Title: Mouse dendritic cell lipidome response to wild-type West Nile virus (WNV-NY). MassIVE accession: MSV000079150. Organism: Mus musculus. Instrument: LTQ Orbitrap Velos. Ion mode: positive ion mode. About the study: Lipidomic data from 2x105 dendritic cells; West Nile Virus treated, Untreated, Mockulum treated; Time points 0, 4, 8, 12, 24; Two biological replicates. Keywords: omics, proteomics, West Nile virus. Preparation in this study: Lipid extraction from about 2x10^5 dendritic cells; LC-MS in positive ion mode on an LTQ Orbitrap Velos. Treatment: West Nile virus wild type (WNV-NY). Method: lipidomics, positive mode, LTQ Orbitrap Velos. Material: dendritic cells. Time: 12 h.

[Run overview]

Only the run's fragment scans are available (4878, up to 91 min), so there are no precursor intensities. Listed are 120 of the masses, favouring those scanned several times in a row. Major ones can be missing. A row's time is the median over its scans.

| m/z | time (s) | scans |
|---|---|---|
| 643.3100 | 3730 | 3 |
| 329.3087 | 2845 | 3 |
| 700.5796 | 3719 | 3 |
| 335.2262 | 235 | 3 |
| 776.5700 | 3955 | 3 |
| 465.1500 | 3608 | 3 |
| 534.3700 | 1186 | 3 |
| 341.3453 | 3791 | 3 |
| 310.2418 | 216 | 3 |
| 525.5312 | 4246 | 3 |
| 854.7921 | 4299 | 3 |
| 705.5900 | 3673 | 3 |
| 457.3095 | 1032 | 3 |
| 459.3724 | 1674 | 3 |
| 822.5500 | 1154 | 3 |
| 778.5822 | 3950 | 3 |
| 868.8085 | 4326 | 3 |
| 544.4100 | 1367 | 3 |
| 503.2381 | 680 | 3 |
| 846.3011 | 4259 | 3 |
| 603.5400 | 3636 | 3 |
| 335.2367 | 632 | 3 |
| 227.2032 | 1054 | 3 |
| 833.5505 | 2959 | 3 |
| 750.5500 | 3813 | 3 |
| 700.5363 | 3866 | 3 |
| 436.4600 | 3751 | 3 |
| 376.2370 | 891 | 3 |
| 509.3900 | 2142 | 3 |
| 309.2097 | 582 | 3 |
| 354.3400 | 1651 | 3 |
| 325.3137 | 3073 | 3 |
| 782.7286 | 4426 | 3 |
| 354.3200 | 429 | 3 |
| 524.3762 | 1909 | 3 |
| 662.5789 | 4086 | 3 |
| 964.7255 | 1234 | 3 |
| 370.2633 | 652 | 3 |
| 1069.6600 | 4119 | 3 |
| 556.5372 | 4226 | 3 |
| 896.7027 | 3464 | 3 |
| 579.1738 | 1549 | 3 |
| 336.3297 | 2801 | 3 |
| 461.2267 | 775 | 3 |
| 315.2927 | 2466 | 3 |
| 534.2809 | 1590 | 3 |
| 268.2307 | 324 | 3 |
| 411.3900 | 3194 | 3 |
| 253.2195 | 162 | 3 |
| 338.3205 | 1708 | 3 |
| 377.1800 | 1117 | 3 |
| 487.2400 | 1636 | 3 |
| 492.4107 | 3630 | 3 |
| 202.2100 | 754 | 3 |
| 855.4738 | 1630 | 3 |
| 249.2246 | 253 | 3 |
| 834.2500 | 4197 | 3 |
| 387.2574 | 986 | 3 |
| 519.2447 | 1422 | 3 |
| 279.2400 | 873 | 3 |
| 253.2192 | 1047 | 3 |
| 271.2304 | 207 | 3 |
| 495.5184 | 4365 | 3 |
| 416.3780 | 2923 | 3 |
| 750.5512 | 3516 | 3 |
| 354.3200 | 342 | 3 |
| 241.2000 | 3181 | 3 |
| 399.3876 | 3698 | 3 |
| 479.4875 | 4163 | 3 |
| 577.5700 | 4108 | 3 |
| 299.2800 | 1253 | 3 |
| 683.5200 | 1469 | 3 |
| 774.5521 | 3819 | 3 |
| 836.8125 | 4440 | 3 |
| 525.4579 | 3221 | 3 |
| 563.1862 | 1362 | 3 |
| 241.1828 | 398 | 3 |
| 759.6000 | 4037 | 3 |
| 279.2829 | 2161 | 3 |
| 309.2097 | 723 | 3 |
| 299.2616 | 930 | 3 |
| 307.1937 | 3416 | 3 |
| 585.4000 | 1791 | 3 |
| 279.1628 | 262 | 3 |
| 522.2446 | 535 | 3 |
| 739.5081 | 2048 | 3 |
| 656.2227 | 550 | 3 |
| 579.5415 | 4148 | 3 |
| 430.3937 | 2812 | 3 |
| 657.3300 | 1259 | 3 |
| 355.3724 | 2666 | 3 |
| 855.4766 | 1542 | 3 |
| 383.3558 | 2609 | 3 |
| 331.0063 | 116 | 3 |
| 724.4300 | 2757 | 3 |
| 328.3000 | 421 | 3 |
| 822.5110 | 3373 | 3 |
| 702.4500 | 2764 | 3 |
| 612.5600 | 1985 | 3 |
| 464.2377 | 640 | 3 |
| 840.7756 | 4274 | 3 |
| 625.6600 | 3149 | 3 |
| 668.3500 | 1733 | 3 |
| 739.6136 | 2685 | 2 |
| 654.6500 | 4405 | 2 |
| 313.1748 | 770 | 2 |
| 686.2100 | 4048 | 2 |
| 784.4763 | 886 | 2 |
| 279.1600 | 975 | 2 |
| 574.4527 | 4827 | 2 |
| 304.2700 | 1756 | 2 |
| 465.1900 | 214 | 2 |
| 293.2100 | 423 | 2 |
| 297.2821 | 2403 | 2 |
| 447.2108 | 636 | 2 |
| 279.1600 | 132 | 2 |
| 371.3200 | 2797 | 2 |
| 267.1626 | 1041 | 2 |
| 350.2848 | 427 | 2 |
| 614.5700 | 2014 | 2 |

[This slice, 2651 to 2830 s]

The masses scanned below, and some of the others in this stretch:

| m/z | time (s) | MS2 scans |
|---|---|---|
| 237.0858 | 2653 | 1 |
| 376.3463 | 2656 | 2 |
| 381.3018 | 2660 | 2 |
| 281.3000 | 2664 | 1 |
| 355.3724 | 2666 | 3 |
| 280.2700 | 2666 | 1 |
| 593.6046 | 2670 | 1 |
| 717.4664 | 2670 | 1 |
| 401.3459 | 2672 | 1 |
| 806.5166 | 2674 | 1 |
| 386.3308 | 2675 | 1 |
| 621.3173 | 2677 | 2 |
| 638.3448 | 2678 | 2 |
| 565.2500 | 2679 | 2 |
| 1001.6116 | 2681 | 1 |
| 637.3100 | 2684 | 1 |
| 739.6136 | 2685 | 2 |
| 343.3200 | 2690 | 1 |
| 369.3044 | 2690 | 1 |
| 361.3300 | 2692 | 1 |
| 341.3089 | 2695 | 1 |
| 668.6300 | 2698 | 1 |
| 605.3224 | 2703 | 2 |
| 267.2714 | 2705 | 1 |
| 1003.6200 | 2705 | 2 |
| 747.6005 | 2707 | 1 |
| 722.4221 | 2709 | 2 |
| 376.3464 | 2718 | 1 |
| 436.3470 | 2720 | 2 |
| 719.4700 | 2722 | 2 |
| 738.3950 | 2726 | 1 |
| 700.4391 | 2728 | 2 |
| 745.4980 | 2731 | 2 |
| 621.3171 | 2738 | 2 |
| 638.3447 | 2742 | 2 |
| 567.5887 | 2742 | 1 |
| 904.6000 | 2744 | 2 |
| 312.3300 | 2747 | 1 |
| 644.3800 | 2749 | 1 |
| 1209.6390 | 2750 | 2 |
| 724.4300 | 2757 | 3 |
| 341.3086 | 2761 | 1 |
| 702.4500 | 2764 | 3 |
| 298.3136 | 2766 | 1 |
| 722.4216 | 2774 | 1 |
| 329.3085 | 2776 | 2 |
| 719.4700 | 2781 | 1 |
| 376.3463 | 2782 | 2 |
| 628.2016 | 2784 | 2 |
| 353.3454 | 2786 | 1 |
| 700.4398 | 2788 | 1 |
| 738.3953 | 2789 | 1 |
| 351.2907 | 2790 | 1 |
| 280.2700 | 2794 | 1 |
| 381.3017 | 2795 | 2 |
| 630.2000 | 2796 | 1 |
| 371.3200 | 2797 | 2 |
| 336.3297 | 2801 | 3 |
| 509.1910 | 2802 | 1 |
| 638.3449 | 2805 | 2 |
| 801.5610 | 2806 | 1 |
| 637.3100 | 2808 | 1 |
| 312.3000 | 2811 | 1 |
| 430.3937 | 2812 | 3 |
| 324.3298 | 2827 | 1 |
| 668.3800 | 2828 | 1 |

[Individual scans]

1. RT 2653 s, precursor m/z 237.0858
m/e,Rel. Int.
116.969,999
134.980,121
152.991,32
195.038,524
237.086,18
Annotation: Probably not a sample metabolite as such: calcium adduct ion, CaC8H21O3S+.

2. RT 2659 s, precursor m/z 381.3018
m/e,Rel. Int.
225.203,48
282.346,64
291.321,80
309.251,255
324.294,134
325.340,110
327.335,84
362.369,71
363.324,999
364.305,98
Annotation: Best ion formula, uncertain: C21H42NaO4+. This ion alone may not settle the call.

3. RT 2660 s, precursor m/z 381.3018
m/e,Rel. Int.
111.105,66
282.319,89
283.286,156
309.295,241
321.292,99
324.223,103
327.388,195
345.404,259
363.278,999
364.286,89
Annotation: Best ion formula, uncertain: C21H42NaO4+. This ion alone may not settle the call.

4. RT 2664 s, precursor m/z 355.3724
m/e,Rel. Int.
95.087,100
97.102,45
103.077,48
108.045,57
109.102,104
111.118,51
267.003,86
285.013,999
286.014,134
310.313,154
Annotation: Reads as siloxane background ion.

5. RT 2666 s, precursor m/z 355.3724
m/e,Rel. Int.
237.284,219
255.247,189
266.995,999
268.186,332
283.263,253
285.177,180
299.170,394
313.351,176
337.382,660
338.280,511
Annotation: Reads as siloxane background ion. This scan alone may not settle the call.

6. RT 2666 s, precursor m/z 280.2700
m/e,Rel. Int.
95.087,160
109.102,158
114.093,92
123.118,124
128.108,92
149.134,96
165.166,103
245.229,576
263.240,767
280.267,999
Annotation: No annotation.

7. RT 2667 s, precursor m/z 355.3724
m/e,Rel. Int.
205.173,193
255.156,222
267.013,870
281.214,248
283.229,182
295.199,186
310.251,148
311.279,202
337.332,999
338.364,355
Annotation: Reads as siloxane background ion. This scan alone may not settle the call.

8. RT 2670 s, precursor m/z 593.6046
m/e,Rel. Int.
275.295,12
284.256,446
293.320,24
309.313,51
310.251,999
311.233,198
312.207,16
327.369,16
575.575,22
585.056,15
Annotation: Best ion formula, uncertain: C38H77N2O2+. This scan alone may not settle the call.

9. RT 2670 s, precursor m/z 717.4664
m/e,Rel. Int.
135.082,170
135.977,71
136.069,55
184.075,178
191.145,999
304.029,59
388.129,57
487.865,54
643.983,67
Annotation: Best ion formula, uncertain: C42H61N4O6+. This ion alone may not settle the call.
Peaks:
135.082 C9H11O+
191.145 C13H19O+

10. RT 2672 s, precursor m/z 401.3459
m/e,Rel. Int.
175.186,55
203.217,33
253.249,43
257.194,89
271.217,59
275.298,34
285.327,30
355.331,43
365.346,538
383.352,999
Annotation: Best ion formula, uncertain: C27H45O2+. This scan alone may not settle the call. Some main peaks are unassigned, so the spectrum may be mixed.

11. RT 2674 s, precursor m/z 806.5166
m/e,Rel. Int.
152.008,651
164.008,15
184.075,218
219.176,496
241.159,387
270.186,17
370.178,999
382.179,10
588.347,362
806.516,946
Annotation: [M+Na]+ of C48H69N3O6; a weak lead is CC(C)Cc1cc(Cn2c(=O)n(Cc3cc(CC(C)C)c(O)c(C(C)(C)C)c3)c(=O)n(Cc3cc(CC(C)C)c(O)c(C(C)(C)C)c3)c2=O)cc(C(C)(C)C)c1O or something close to it.
Peaks:
152.008 C3H3N3NaO3+
806.516 C48H69N3NaO6+ (precursor)

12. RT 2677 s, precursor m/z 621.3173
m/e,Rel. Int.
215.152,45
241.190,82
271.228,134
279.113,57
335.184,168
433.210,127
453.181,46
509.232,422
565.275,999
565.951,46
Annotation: Composition C33H51O7P2+; not identified further. This scan alone may not settle the call.

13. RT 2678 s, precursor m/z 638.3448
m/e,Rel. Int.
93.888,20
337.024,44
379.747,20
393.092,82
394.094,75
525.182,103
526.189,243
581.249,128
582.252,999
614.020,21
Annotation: Best ion formula, uncertain: C33H54NO7P2+. This ion alone may not settle the call. Some main peaks are unassigned, so the spectrum may be mixed.

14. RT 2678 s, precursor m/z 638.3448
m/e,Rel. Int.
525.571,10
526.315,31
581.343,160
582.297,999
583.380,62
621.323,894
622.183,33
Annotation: Best ion formula, uncertain: C33H54NO7P2+. This ion alone may not settle the call.
Peaks:
621.323 C33H51O7P2+ (loss of NH3)

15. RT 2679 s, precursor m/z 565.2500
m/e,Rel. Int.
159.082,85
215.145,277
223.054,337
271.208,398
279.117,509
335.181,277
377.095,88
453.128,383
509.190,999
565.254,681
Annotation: Best ion formula, uncertain: C29H43O7P2+.
Peaks:
159.082 C11H11O+
215.145 C15H19O+
271.208 C19H27O+
377.095 C15H23O7P2+ (loss of C14H20)
453.128 C21H27O7P2+ (loss of C8H16)
509.190 C25H35O7P2+ (loss of C4H8)
565.254 C29H43O7P2+ (precursor)

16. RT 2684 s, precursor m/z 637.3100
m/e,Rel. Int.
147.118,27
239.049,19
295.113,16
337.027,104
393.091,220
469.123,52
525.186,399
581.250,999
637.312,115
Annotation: Losses from the precursor: C4H8 to 581.250. Ranked ion formulas (unconfirmed): C29H49O15+ 0.39.

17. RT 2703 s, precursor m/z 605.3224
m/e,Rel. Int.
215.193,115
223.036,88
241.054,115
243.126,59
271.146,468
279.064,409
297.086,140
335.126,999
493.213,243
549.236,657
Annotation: Composition C33H51O6P2+; not identified further. This scan alone may not settle the call.

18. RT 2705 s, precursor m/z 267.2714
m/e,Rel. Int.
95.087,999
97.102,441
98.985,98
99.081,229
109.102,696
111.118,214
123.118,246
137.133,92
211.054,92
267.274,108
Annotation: Composition C18H35O+; not identified further.
Peaks:
95.087 C7H11+ (loss of C11H24O)
97.102 C7H13+ (loss of C11H22O)
99.081 C6H11O+ (loss of C12H24)
109.102 C8H13+ (loss of C10H22O)
111.118 C8H15+ (loss of C10H20O)
123.118 C9H15+ (loss of C9H20O)
137.133 C10H17+ (loss of C8H18O)

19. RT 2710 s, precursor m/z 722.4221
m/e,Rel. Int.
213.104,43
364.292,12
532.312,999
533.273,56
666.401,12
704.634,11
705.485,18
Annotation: [M+Na]+ of C42H57N3O6; best candidate, uncertain: Antioxidant TH-1790, Cc1cc(C(C)(C)C)c(O)c(C)c1Cn1c(=O)n(Cc2c(C)cc(C(C)(C)C)c(O)c2C)c(=O)n(Cc2c(C)cc(C(C)(C)C)c(O)c2C)c1=O. Likely class: Benzene and substituted derivatives. This scan alone may not settle the call.
Chance of each structure for C42H57N3O6 [M+Na]+:
0.53 Antioxidant TH-1790, Cc1cc(C(C)(C)C)c(O)c(C)c1Cn1c(=O)n(Cc2c(C)cc(C(C)(C)C)c(O)c2C)c(=O)n(Cc2c(C)cc(C(C)(C)C)c(O)c2C)c1=O
0.03 CCc1cc(Cn2c(=O)n(Cc3cc(CC)c(O)c(C(C)(C)C)c3)c(=O)n(Cc3cc(CC)c(O)c(C(C)(C)C)c3)c2=O)cc(C(C)(C)C)c1O
0.03 CC(C)c1cc(Cn2c(=O)n(Cc3cc(C(C)C)c(O)c(C(C)C)c3)c(=O)n(Cc3cc(C(C)C)c(O)c(C(C)C)c3)c2=O)cc(C(C)C)c1O
0.41 not listed

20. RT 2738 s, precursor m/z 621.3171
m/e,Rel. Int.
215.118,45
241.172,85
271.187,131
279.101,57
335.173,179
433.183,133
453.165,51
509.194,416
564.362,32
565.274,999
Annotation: Composition C33H51O7P2+; not identified further. This scan alone may not settle the call. Some main peaks are unassigned, so the spectrum may be mixed.

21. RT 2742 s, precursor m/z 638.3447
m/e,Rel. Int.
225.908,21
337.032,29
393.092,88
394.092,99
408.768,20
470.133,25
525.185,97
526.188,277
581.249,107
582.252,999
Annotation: Best ion formula, uncertain: C33H54NO7P2+. This ion alone may not settle the call. Some main peaks are unassigned, so the spectrum may be mixed.

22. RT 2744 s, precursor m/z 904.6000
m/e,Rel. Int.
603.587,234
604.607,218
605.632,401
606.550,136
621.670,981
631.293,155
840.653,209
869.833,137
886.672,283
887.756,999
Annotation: Best ion formula, uncertain: C47H87NO13P+. Some main peaks are unassigned, so the spectrum may be mixed.

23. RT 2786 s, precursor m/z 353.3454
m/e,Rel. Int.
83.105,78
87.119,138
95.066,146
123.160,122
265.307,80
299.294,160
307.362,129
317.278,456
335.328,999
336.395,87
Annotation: Fragments with one fitting formula: 87.119 C6H15+.

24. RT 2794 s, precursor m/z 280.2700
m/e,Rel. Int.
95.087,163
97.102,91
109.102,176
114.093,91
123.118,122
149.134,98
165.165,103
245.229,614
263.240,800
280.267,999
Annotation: Unassigned.

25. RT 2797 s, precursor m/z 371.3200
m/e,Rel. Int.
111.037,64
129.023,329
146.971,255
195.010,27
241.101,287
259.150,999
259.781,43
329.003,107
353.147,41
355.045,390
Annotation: Composition C22H43O4+; not identified further. This scan alone may not settle the call. Some main peaks are unassigned, so the spectrum may be mixed.

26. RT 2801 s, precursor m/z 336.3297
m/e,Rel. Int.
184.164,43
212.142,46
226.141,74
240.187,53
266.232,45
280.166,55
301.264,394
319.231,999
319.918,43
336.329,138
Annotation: Best ion formula, uncertain: C22H42NO+. This scan alone may not settle the call. Some main peaks are unassigned, so the spectrum may be mixed.

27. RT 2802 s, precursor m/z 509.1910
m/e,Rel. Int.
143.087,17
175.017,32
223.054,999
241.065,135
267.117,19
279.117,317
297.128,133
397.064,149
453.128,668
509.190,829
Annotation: Reads as metal adduct ion.

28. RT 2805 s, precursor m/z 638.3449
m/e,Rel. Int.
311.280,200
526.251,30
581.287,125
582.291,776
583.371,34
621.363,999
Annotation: Best ion formula, uncertain: C33H54NO7P2+. This ion alone may not settle the call.

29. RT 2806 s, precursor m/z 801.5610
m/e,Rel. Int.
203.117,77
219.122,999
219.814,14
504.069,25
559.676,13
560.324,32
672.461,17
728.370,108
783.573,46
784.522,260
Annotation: Best ion formula, uncertain: C48H73N4O6+. This ion alone may not settle the call.
Peaks:
203.117 C7H15N4O3+
219.122 C17H15+

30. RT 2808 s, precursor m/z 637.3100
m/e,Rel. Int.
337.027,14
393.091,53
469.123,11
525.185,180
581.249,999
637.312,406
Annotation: Losses from the precursor: C4H8 to 581.249. Ranked ion formulas (unconfirmed): C29H49O15+ 0.35.

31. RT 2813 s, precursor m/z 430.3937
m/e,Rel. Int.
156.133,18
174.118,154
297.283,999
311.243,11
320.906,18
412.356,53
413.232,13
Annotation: Composition C25H52NO4+; not identified further. This scan alone may not settle the call.
Peaks:
297.283 C19H37O2+ (loss of C6H15NO2)

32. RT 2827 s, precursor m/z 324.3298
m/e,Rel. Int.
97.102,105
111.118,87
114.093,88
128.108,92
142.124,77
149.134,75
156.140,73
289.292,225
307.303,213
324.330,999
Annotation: Likely formula C21H41NO ([M+H]+, ion C21H42NO+).
Peaks:
97.102 C7H13+
111.118 C8H15+
114.093 C6H12NO+
128.108 C7H14NO+ (loss of C14H28)
142.124 C8H16NO+ (loss of C13H26)
149.134 C11H17+
156.140 C9H18NO+ (loss of C12H24)
289.292 C21H37+ (loss of H2O + NH3)
307.303 C21H39O+ (loss of NH3)
324.330 C21H42NO+ (precursor)

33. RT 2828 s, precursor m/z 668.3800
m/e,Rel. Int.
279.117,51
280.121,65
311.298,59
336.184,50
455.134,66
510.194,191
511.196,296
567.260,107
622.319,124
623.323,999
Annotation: Losses from the precursor: C2H7N to 623.323. Ranked ion formulas (unconfirmed): C31H59NO12P+ 0.21.

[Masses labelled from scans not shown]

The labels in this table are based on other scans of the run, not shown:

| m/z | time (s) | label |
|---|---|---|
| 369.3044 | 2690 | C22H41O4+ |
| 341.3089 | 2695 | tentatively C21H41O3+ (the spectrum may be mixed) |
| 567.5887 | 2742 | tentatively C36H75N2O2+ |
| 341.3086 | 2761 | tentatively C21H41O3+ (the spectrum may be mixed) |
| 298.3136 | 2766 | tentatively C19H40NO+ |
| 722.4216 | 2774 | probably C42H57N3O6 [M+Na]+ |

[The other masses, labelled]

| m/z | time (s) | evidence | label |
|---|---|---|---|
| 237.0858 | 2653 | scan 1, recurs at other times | probably a calcium adduct ion (perhaps background, or a peak's tail) |
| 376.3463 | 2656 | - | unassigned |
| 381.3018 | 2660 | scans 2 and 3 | tentatively C21H42NaO4+ |
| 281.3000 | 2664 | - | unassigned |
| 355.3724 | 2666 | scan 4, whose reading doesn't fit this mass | unassigned |
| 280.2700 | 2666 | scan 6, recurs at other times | unassigned (perhaps background, or a peak's tail) |
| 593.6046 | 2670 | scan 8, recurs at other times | tentatively C38H77N2O2+ (perhaps background, or a peak's tail) |
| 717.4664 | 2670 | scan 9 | tentatively C42H61N4O6+ |
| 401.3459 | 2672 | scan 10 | tentatively C27H45O2+ (the spectrum may be mixed) |
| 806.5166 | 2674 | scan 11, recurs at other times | tentatively CC(C)Cc1cc(Cn2c(=O)n(Cc3cc(CC(C)C)c(O)c(C(C)(C)C)c3)c(=O)n(Cc3cc(CC(C)C)c(O)c(C(C)(C)C)c3)c2=O)cc(C(C)(C)C)c1O or an isomer, C48H69N3O6 [M+Na]+, usually a lab contaminant (perhaps background, or a peak's tail) |
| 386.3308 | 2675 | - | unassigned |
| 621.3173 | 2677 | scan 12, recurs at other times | probably C33H51O7P2+ (perhaps background, or a peak's tail) |
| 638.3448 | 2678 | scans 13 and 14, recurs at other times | tentatively C33H54NO7P2+ (the spectrum may be mixed) (perhaps background, or a peak's tail) |
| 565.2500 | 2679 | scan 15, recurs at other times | tentatively C29H43O7P2+ (perhaps background, or a peak's tail) |
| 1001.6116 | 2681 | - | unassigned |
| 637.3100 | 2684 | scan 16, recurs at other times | unassigned (perhaps background, or a peak's tail) |
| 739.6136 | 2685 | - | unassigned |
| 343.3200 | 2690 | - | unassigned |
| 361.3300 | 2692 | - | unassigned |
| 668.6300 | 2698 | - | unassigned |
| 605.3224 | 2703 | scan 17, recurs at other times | probably C33H51O6P2+ (perhaps background, or a peak's tail) |
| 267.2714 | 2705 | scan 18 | C18H35O+ |
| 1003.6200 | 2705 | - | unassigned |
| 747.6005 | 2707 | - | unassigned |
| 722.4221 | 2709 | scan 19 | tentatively Antioxidant TH-1790, C42H57N3O6 [M+Na]+, usually a lab contaminant |
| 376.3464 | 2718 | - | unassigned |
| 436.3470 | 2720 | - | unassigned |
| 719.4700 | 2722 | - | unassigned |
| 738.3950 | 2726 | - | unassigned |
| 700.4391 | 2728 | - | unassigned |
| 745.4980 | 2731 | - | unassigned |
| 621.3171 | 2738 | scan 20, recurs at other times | probably C33H51O7P2+ (the spectrum may be mixed) (perhaps background, or a peak's tail) |
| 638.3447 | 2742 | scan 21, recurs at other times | tentatively C33H54NO7P2+ (the spectrum may be mixed) (perhaps background, or a peak's tail) |
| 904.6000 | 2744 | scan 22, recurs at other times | tentatively C47H87NO13P+ (the spectrum may be mixed) (perhaps background, or a peak's tail) |
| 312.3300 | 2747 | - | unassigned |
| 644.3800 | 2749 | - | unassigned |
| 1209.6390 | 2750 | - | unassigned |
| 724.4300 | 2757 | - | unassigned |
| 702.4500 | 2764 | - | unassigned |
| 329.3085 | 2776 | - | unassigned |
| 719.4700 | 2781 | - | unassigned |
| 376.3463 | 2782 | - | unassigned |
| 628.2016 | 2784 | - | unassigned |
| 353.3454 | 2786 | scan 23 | unassigned |
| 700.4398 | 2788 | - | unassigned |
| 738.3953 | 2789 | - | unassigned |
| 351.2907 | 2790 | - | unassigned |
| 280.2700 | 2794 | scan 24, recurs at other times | unassigned (perhaps background, or a peak's tail) |
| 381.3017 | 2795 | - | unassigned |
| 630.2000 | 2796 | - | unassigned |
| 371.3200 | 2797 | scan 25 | probably C22H43O4+ (the spectrum may be mixed) |
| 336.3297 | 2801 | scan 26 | tentatively C22H42NO+ (the spectrum may be mixed) |
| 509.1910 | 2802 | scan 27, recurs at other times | probably a metal adduct ion (perhaps background, or a peak's tail) |
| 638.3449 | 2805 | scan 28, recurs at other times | tentatively C33H54NO7P2+ (perhaps background, or a peak's tail) |
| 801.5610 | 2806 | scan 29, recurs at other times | tentatively C48H73N4O6+ (perhaps background, or a peak's tail) |
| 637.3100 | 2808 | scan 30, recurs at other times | unassigned (perhaps background, or a peak's tail) |
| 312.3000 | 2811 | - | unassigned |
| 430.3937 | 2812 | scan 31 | probably C25H52NO4+ |
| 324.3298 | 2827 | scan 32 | probably C21H41NO [M+H]+ |
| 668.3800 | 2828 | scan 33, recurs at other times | unassigned (perhaps background, or a peak's tail) |